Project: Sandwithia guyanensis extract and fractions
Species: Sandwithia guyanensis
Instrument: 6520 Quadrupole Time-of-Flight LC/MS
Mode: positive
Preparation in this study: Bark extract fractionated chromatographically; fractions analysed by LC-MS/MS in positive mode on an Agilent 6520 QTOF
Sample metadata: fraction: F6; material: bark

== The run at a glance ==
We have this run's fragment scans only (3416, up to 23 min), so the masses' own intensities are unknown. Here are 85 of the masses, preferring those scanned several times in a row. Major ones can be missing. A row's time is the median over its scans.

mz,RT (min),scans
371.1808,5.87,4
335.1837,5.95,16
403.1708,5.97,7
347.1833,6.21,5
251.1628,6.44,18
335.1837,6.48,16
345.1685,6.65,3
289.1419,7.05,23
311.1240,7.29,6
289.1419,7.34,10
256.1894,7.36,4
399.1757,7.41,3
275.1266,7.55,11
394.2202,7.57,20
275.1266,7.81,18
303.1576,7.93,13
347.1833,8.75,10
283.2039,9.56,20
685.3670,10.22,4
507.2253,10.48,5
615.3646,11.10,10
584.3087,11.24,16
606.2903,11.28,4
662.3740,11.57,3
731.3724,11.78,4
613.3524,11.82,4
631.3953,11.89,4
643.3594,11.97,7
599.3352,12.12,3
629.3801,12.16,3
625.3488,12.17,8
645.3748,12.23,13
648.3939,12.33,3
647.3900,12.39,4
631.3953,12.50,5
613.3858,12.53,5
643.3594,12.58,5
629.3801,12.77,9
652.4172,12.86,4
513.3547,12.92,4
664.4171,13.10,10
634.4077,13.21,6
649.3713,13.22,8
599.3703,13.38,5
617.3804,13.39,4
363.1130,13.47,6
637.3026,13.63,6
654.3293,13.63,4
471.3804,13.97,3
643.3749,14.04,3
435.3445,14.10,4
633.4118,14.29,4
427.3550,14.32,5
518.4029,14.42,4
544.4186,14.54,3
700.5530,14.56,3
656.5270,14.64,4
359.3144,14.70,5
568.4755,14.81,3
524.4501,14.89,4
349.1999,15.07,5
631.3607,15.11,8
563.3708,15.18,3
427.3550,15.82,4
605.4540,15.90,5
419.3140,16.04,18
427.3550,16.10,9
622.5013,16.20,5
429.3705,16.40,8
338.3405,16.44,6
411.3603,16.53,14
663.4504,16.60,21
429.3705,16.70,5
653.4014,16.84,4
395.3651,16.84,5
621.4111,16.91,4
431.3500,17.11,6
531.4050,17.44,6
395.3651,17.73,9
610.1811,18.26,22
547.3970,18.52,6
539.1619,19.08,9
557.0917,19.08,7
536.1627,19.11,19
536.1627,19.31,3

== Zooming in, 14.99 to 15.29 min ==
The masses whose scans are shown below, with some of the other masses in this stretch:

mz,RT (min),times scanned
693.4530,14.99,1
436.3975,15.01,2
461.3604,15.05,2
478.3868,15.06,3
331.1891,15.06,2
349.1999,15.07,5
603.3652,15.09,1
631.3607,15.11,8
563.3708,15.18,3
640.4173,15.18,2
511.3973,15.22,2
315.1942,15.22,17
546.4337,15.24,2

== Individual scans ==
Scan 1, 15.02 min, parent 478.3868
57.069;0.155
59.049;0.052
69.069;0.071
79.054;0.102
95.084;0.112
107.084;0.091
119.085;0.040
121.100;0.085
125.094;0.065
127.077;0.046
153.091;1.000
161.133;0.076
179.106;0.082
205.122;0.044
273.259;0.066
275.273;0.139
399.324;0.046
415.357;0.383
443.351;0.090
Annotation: The ion is C29H52NO4+.
Peak formulas, by exact mass:
  59.049 = C3H7O+
  69.069 = C5H9+
  79.054 = C6H7+
  119.085 = C9H11+
  153.091 = C9H13O2+
  161.133 = C12H17+
  205.122 = C13H17O2+
  273.259 = C20H33+
  275.273 = C20H35+
  415.357 = C28H47O2+
  443.351 = C29H47O3+

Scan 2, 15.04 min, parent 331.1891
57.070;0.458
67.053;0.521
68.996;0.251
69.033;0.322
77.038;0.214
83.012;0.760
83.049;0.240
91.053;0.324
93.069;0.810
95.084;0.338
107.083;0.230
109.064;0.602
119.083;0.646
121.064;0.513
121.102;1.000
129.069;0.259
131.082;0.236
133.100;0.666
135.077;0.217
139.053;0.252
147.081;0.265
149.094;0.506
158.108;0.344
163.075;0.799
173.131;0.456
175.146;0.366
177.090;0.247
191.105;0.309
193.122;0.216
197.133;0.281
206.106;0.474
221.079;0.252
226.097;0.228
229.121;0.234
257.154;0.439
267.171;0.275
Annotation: Ion C20H27O4+, likely [M+H]+ of C20H26O4; structure open.

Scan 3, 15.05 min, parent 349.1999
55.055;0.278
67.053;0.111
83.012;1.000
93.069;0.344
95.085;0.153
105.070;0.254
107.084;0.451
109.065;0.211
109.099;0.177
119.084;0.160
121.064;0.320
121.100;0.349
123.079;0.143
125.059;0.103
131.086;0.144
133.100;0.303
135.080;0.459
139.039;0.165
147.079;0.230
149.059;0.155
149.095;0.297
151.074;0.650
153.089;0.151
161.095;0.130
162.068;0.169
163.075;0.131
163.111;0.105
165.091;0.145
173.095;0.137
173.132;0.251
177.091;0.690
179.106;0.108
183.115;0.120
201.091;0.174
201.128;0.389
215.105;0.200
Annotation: Ion C20H29O5+, likely [M+H]+ of C20H28O5; structure open.
Peak formulas, by exact mass:
  55.055 = C4H7+
  67.053 = C5H7+
  83.012 = C4H3O2+
  93.069 = C7H9+
  95.085 = C7H11+
  105.070 = C8H9+
  109.065 = C7H9O+
  121.064 = C8H9O+
  125.059 = C7H9O2+
  131.086 = C10H11+
  135.080 = C9H11O+
  139.039 = C7H7O3+
  149.059 = C9H9O2+
  149.095 = C10H13O+
  162.068 = C10H10O2+•
  163.075 = C10H11O2+
  165.091 = C10H13O2+
  173.095 = C12H13O+
  173.132 = C13H17+
  177.091 = C11H13O2+
  179.106 = C11H15O2+
  201.091 = C13H13O2+
  201.128 = C14H17O+

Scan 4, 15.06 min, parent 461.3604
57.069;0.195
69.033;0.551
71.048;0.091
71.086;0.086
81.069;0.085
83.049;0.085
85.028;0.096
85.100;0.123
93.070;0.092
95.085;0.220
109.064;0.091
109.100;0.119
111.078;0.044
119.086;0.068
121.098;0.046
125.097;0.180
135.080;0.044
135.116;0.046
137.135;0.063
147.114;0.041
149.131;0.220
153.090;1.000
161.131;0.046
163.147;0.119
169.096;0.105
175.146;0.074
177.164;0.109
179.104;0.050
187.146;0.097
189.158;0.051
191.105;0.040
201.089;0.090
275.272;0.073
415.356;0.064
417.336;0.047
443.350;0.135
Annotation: Best ion formula, uncertain: C29H49O4+. Another ion of the same compound would help confirm this.
Peak formulas, by exact mass:
  57.069 = C4H9+
  69.033 = C4H5O+
  71.086 = C5H11+
  83.049 = C5H7O+
  85.028 = C4H5O2+
  85.100 = C6H13+
  93.070 = C7H9+
  95.085 = C7H11+
  119.086 = C9H11+
  125.097 = C8H13O+
  135.080 = C9H11O+
  153.090 = C9H13O2+
  177.164 = C13H21+
  275.272 = C20H35+
  415.356 = C28H47O2+
  417.336 = C27H45O3+

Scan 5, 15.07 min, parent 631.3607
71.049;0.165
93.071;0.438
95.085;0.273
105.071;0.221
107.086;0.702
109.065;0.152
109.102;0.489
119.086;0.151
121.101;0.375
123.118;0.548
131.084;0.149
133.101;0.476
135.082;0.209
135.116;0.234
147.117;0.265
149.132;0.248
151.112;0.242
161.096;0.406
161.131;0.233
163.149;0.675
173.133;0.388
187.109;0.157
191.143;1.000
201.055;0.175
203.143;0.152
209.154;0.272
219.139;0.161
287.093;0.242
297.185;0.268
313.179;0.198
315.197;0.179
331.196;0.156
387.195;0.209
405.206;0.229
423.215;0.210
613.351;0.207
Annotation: Tentative formulas, best first: C39H51O7+ 0.85. The first would be C39H50O7 as [M+H]+. If C39H51O7+: assigned ions: 613.351 C39H49O6+, 423.215 C26H31O5+, 405.206 C26H29O4+, 387.195 C26H27O3+, 315.197 C20H27O3+, 313.179 C20H25O3+, 297.185 C20H25O2+, 209.154 C13H21O2+, 203.143 C14H19O+, 201.055 C12H9O3+, 191.143 C13H19O+, 173.133 C13H17+, 163.149 C12H19+, 161.096 C11H13O+, 151.112 C10H15O+, 149.132 C11H17+, 147.117 C11H15+, 135.116 C10H15+, 133.101 C10H13+, 123.118 C9H15+, 119.086 C9H11+, 109.102 C8H13+, 109.065 C7H9O+, 107.086 C8H11+, 105.071 C8H9+, 95.085 C7H11+, 93.071 C7H9+, 71.049 C4H7O+. Precursor loses H2O to 613.351.

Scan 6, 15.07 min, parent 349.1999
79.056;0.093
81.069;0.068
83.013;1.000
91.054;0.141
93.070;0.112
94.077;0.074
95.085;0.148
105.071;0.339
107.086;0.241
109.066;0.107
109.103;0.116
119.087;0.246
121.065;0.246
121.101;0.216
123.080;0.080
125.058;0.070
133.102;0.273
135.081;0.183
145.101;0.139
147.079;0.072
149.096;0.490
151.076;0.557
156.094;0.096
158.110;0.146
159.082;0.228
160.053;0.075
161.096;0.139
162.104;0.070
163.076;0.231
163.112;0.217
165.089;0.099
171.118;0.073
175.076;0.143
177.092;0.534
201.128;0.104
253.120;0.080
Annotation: Ion C20H29O5+, likely [M+H]+ of C20H28O5; structure open.
Peak formulas, by exact mass:
  83.013 = C4H3O2+
  91.054 = C7H7+
  93.070 = C7H9+
  95.085 = C7H11+
  105.071 = C8H9+
  107.086 = C8H11+
  121.065 = C8H9O+
  123.080 = C8H11O+
  133.102 = C10H13+
  135.081 = C9H11O+
  145.101 = C11H13+
  149.096 = C10H13O+
  151.076 = C9H11O2+
  158.110 = C12H14+•
  161.096 = C11H13O+
  163.076 = C10H11O2+
  163.112 = C11H15O+
  175.076 = C11H11O2+
  177.092 = C11H13O2+
  201.128 = C14H17O+

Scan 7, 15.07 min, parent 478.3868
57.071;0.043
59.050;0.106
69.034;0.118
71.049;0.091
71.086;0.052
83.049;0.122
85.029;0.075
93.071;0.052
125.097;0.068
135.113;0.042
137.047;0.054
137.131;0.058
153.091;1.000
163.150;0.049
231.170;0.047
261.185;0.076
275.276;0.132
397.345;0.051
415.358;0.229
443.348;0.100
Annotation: Best ion formula, uncertain: C29H52NO4+.
Peak formulas, by exact mass:
  59.050 = C3H7O+
  69.034 = C4H5O+
  71.049 = C4H7O+
  71.086 = C5H11+
  83.049 = C5H7O+
  85.029 = C4H5O2+
  93.071 = C7H9+
  125.097 = C8H13O+
  153.091 = C9H13O2+
  261.185 = C17H25O2+
  397.345 = C28H45O+
  415.358 = C28H47O2+

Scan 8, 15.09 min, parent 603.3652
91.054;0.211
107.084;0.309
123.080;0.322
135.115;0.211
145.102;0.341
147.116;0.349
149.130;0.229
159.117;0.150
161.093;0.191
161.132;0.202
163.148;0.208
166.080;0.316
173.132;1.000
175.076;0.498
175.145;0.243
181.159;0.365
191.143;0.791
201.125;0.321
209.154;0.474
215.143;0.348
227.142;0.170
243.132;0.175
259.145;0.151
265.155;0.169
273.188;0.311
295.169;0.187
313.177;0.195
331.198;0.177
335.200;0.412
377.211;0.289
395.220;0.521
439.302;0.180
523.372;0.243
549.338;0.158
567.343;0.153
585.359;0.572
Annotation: Best ion formula, uncertain: C38H51O6+.
Peak formulas, by exact mass:
  91.054 = C7H7+
  123.080 = C8H11O+
  145.102 = C11H13+
  147.116 = C11H15+
  159.117 = C12H15+
  161.132 = C12H17+
  163.148 = C12H19+
  173.132 = C13H17+
  175.076 = C11H11O2+
  181.159 = C12H21O+
  191.143 = C13H19O+
  209.154 = C13H21O2+
  215.143 = C15H19O+
  227.142 = C16H19O+
  295.169 = C20H23O2+
  335.200 = C23H27O2+
  377.211 = C25H29O3+
  549.338 = C38H45O3+
  585.359 = C38H49O5+

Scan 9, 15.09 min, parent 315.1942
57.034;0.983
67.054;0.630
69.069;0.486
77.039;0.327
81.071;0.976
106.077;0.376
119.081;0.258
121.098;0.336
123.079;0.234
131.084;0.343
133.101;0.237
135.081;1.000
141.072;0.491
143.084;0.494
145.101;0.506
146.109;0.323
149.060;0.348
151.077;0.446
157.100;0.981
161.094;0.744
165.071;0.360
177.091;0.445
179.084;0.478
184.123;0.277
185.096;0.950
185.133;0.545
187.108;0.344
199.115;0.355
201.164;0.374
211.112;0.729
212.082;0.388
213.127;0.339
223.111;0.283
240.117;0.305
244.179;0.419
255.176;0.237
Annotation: The ion is C20H27O3+.
Peak formulas, by exact mass:
  57.034 = C3H5O+
  67.054 = C5H7+
  69.069 = C5H9+
  77.039 = C6H5+
  81.071 = C6H9+
  106.077 = C8H10+•
  133.101 = C10H13+
  135.081 = C9H11O+
  145.101 = C11H13+
  146.109 = C11H14+•
  149.060 = C9H9O2+
  177.091 = C11H13O2+
  185.096 = C13H13O+
  185.133 = C14H17+
  201.164 = C15H21+
  211.112 = C15H15O+
  213.127 = C15H17O+
  255.176 = C18H23O+

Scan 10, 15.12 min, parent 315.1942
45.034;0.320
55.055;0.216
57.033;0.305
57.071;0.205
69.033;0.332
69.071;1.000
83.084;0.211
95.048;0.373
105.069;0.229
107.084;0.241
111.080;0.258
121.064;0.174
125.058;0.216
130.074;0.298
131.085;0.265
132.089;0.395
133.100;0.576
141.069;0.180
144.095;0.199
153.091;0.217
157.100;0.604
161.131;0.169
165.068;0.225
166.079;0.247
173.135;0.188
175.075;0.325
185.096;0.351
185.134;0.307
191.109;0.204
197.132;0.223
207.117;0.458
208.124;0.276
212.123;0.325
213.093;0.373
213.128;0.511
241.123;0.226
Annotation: The ion is C20H27O3+.
Peak formulas, by exact mass:
  45.034 = C2H5O+
  55.055 = C4H7+
  57.033 = C3H5O+
  69.033 = C4H5O+
  69.071 = C5H9+
  95.048 = C6H7O+
  105.069 = C8H9+
  111.080 = C7H11O+
  121.064 = C8H9O+
  131.085 = C10H11+
  141.069 = C11H9+
  153.091 = C9H13O2+
  175.075 = C11H11O2+
  185.096 = C13H13O+
  197.132 = C15H17+
  208.124 = C16H16+•
  213.128 = C15H17O+
  241.123 = C16H17O2+

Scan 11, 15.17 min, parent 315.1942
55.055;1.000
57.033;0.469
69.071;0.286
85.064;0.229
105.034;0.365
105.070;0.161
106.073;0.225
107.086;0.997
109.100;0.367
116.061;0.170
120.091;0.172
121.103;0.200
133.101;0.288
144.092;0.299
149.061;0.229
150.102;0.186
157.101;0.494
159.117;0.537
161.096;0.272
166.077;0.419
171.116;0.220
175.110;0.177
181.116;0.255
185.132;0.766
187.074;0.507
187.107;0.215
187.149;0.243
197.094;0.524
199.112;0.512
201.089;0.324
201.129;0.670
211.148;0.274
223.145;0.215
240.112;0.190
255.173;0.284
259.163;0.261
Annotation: The ion is C20H27O3+.
Possible structures (probability):
  4-Oxoretinoic acid, CC(C=CC1=C(C)C(=O)CCC1(C)C)=CC=CC(C)=CC(=O)O as [M+H]+ (0.18)
  dihydroxyretinoate, CC(C=CC1=C(C)C(O)CCC1(C)CO)=CC=CC(C)=CC(=O)O as [M+H-H2O]+ (0.07)
  CC(C=CC=C(C)C=CC1=C(C)C(=O)C(O)CC1(C)C)=CC=O as [M+H]+ (0.06)
  Taxodione, CC(C)C1=CC2=CC(=O)C3C(C)(C)CCCC3(C)C2=C(O)C1=O as [M+H]+ (0.03)
  not listed (0.66)
Peak formulas, by exact mass:
  55.055 = C4H7+
  57.033 = C3H5O+
  69.071 = C5H9+
  85.064 = C5H9O+
  105.034 = C7H5O+
  105.070 = C8H9+
  107.086 = C8H11+
  116.061 = C9H8+•
  133.101 = C10H13+
  157.101 = C12H13+
  159.117 = C12H15+
  161.096 = C11H13O+
  166.077 = C13H10+•
  185.132 = C14H17+
  187.149 = C14H19+
  199.112 = C14H15O+
  211.148 = C16H19+

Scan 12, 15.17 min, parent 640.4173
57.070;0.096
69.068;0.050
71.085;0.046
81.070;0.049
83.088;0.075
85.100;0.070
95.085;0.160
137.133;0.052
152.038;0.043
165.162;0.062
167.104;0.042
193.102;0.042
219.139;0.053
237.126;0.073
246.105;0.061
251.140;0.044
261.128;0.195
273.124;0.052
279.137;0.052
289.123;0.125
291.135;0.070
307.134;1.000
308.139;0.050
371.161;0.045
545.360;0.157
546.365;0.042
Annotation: Tentative formulas, best first: C31H63NO10P+ 0.12. Low-mass fragments fit 137.133 C10H17+, 95.085 C7H11+, 57.070 C4H9+.

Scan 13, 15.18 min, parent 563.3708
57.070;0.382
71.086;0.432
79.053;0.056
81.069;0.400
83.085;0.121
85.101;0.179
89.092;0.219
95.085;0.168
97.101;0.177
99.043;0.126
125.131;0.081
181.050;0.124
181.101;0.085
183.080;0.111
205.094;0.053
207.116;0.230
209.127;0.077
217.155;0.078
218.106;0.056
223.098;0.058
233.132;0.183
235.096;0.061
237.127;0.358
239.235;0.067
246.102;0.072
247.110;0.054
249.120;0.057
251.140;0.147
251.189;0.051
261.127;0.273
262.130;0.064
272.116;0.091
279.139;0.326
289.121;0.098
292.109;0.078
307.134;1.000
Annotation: Best ion formula, uncertain: C36H51O5+.
Peak formulas, by exact mass:
  57.070 = C4H9+
  71.086 = C5H11+
  81.069 = C6H9+
  83.085 = C6H11+
  85.101 = C6H13+
  95.085 = C7H11+
  97.101 = C7H13+
  181.050 = C9H9O4+
  181.101 = C14H13+
  183.080 = C13H11O+
  207.116 = C16H15+
  223.098 = C12H15O4+
  233.132 = C18H17+
  235.096 = C13H15O4+
  237.127 = C17H17O+
  261.127 = C19H17O+
  279.139 = C19H19O2+
  307.134 = C20H19O3+

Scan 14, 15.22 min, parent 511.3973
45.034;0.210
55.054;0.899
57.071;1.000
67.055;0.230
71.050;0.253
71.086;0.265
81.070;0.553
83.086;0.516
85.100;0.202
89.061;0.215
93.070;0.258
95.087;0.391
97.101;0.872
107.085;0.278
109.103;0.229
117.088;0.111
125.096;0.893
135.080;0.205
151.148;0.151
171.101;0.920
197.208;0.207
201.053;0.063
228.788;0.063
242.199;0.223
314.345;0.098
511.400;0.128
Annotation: Best ion formula, uncertain: C30H55O6+. May be an in-source fragment.
Peak formulas, by exact mass:
  45.034 = C2H5O+
  55.054 = C4H7+
  67.055 = C5H7+
  71.050 = C4H7O+
  71.086 = C5H11+
  81.070 = C6H9+
  83.086 = C6H11+
  85.100 = C6H13+
  93.070 = C7H9+
  97.101 = C7H13+
  125.096 = C8H13O+
  135.080 = C9H11O+
  151.148 = C11H19+
  171.101 = C9H15O3+
  511.400 = precursor

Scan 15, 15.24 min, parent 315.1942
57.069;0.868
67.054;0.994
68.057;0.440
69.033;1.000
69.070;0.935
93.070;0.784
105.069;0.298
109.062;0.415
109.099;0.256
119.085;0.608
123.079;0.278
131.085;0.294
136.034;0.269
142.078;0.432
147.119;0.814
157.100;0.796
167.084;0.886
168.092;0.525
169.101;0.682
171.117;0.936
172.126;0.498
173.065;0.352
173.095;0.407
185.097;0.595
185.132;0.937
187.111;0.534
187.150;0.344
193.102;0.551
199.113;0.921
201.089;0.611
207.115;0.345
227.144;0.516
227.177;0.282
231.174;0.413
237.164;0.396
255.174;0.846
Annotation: The ion is C20H27O3+.
Peak formulas, by exact mass:
  67.054 = C5H7+
  69.033 = C4H5O+
  69.070 = C5H9+
  93.070 = C7H9+
  105.069 = C8H9+
  119.085 = C9H11+
  131.085 = C10H11+
  142.078 = C11H10+•
  169.101 = C13H13+
  171.117 = C13H15+
  172.126 = C13H16+•
  185.132 = C14H17+
  187.111 = C13H15O+
  199.113 = C14H15O+
  231.174 = C16H23O+
  237.164 = C18H21+
  255.174 = C18H23O+

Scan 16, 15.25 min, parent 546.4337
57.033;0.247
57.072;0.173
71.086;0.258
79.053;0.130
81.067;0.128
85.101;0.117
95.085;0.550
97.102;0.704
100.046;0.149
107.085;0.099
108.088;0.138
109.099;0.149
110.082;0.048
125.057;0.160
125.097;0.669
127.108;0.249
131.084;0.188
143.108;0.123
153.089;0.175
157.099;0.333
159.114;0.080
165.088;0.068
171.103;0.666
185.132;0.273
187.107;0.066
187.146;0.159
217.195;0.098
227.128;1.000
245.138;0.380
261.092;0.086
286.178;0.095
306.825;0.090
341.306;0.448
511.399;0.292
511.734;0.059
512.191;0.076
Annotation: Best ion formula, uncertain: C30H60NO7+.
Peak formulas, by exact mass:
  57.033 = C3H5O+
  71.086 = C5H11+
  79.053 = C6H7+
  85.101 = C6H13+
  95.085 = C7H11+
  97.102 = C7H13+
  125.097 = C8H13O+
  171.103 = C9H15O3+
  185.132 = C14H17+
  217.195 = C16H25+
  227.128 = C12H19O4+
  245.138 = C12H21O5+
  341.306 = C21H41O3+
  511.399 = C30H55O6+

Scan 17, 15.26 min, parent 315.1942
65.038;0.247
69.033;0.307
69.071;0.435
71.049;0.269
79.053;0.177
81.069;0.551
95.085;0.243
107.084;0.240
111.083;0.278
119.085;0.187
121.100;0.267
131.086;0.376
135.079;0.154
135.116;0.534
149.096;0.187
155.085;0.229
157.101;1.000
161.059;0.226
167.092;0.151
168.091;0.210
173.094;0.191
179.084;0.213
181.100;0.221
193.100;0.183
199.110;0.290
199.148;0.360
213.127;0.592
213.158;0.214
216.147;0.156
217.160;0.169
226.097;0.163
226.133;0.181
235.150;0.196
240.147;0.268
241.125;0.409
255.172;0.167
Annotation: The ion is C20H27O3+.
Peak formulas, by exact mass:
  65.038 = C5H5+
  69.033 = C4H5O+
  69.071 = C5H9+
  71.049 = C4H7O+
  81.069 = C6H9+
  95.085 = C7H11+
  119.085 = C9H11+
  131.086 = C10H11+
  135.116 = C10H15+
  149.096 = C10H13O+
  155.085 = C12H11+
  157.101 = C12H13+
  181.100 = C14H13+
  199.148 = C15H19+
  213.127 = C15H17O+
  217.160 = C15H21O+

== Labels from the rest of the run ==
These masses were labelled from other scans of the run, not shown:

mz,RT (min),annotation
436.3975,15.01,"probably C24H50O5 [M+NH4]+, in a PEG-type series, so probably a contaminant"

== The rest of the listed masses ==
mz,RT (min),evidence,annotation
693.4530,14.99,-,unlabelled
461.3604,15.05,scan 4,tentatively C29H49O4+
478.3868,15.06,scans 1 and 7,C29H52NO4+
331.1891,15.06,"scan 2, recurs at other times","probably C20H26O4 [M+H]+ (perhaps background, or a peak's tail)"
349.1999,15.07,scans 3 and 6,probably C20H28O5 [M+H]+
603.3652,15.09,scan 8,tentatively C38H51O6+
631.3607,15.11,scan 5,unlabelled
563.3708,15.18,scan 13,tentatively C36H51O5+
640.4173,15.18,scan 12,unlabelled
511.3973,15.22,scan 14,tentatively C30H55O6+
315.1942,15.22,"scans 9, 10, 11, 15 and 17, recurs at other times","C20H27O3+ (perhaps background, or a peak's tail)"
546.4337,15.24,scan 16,tentatively C30H60NO7+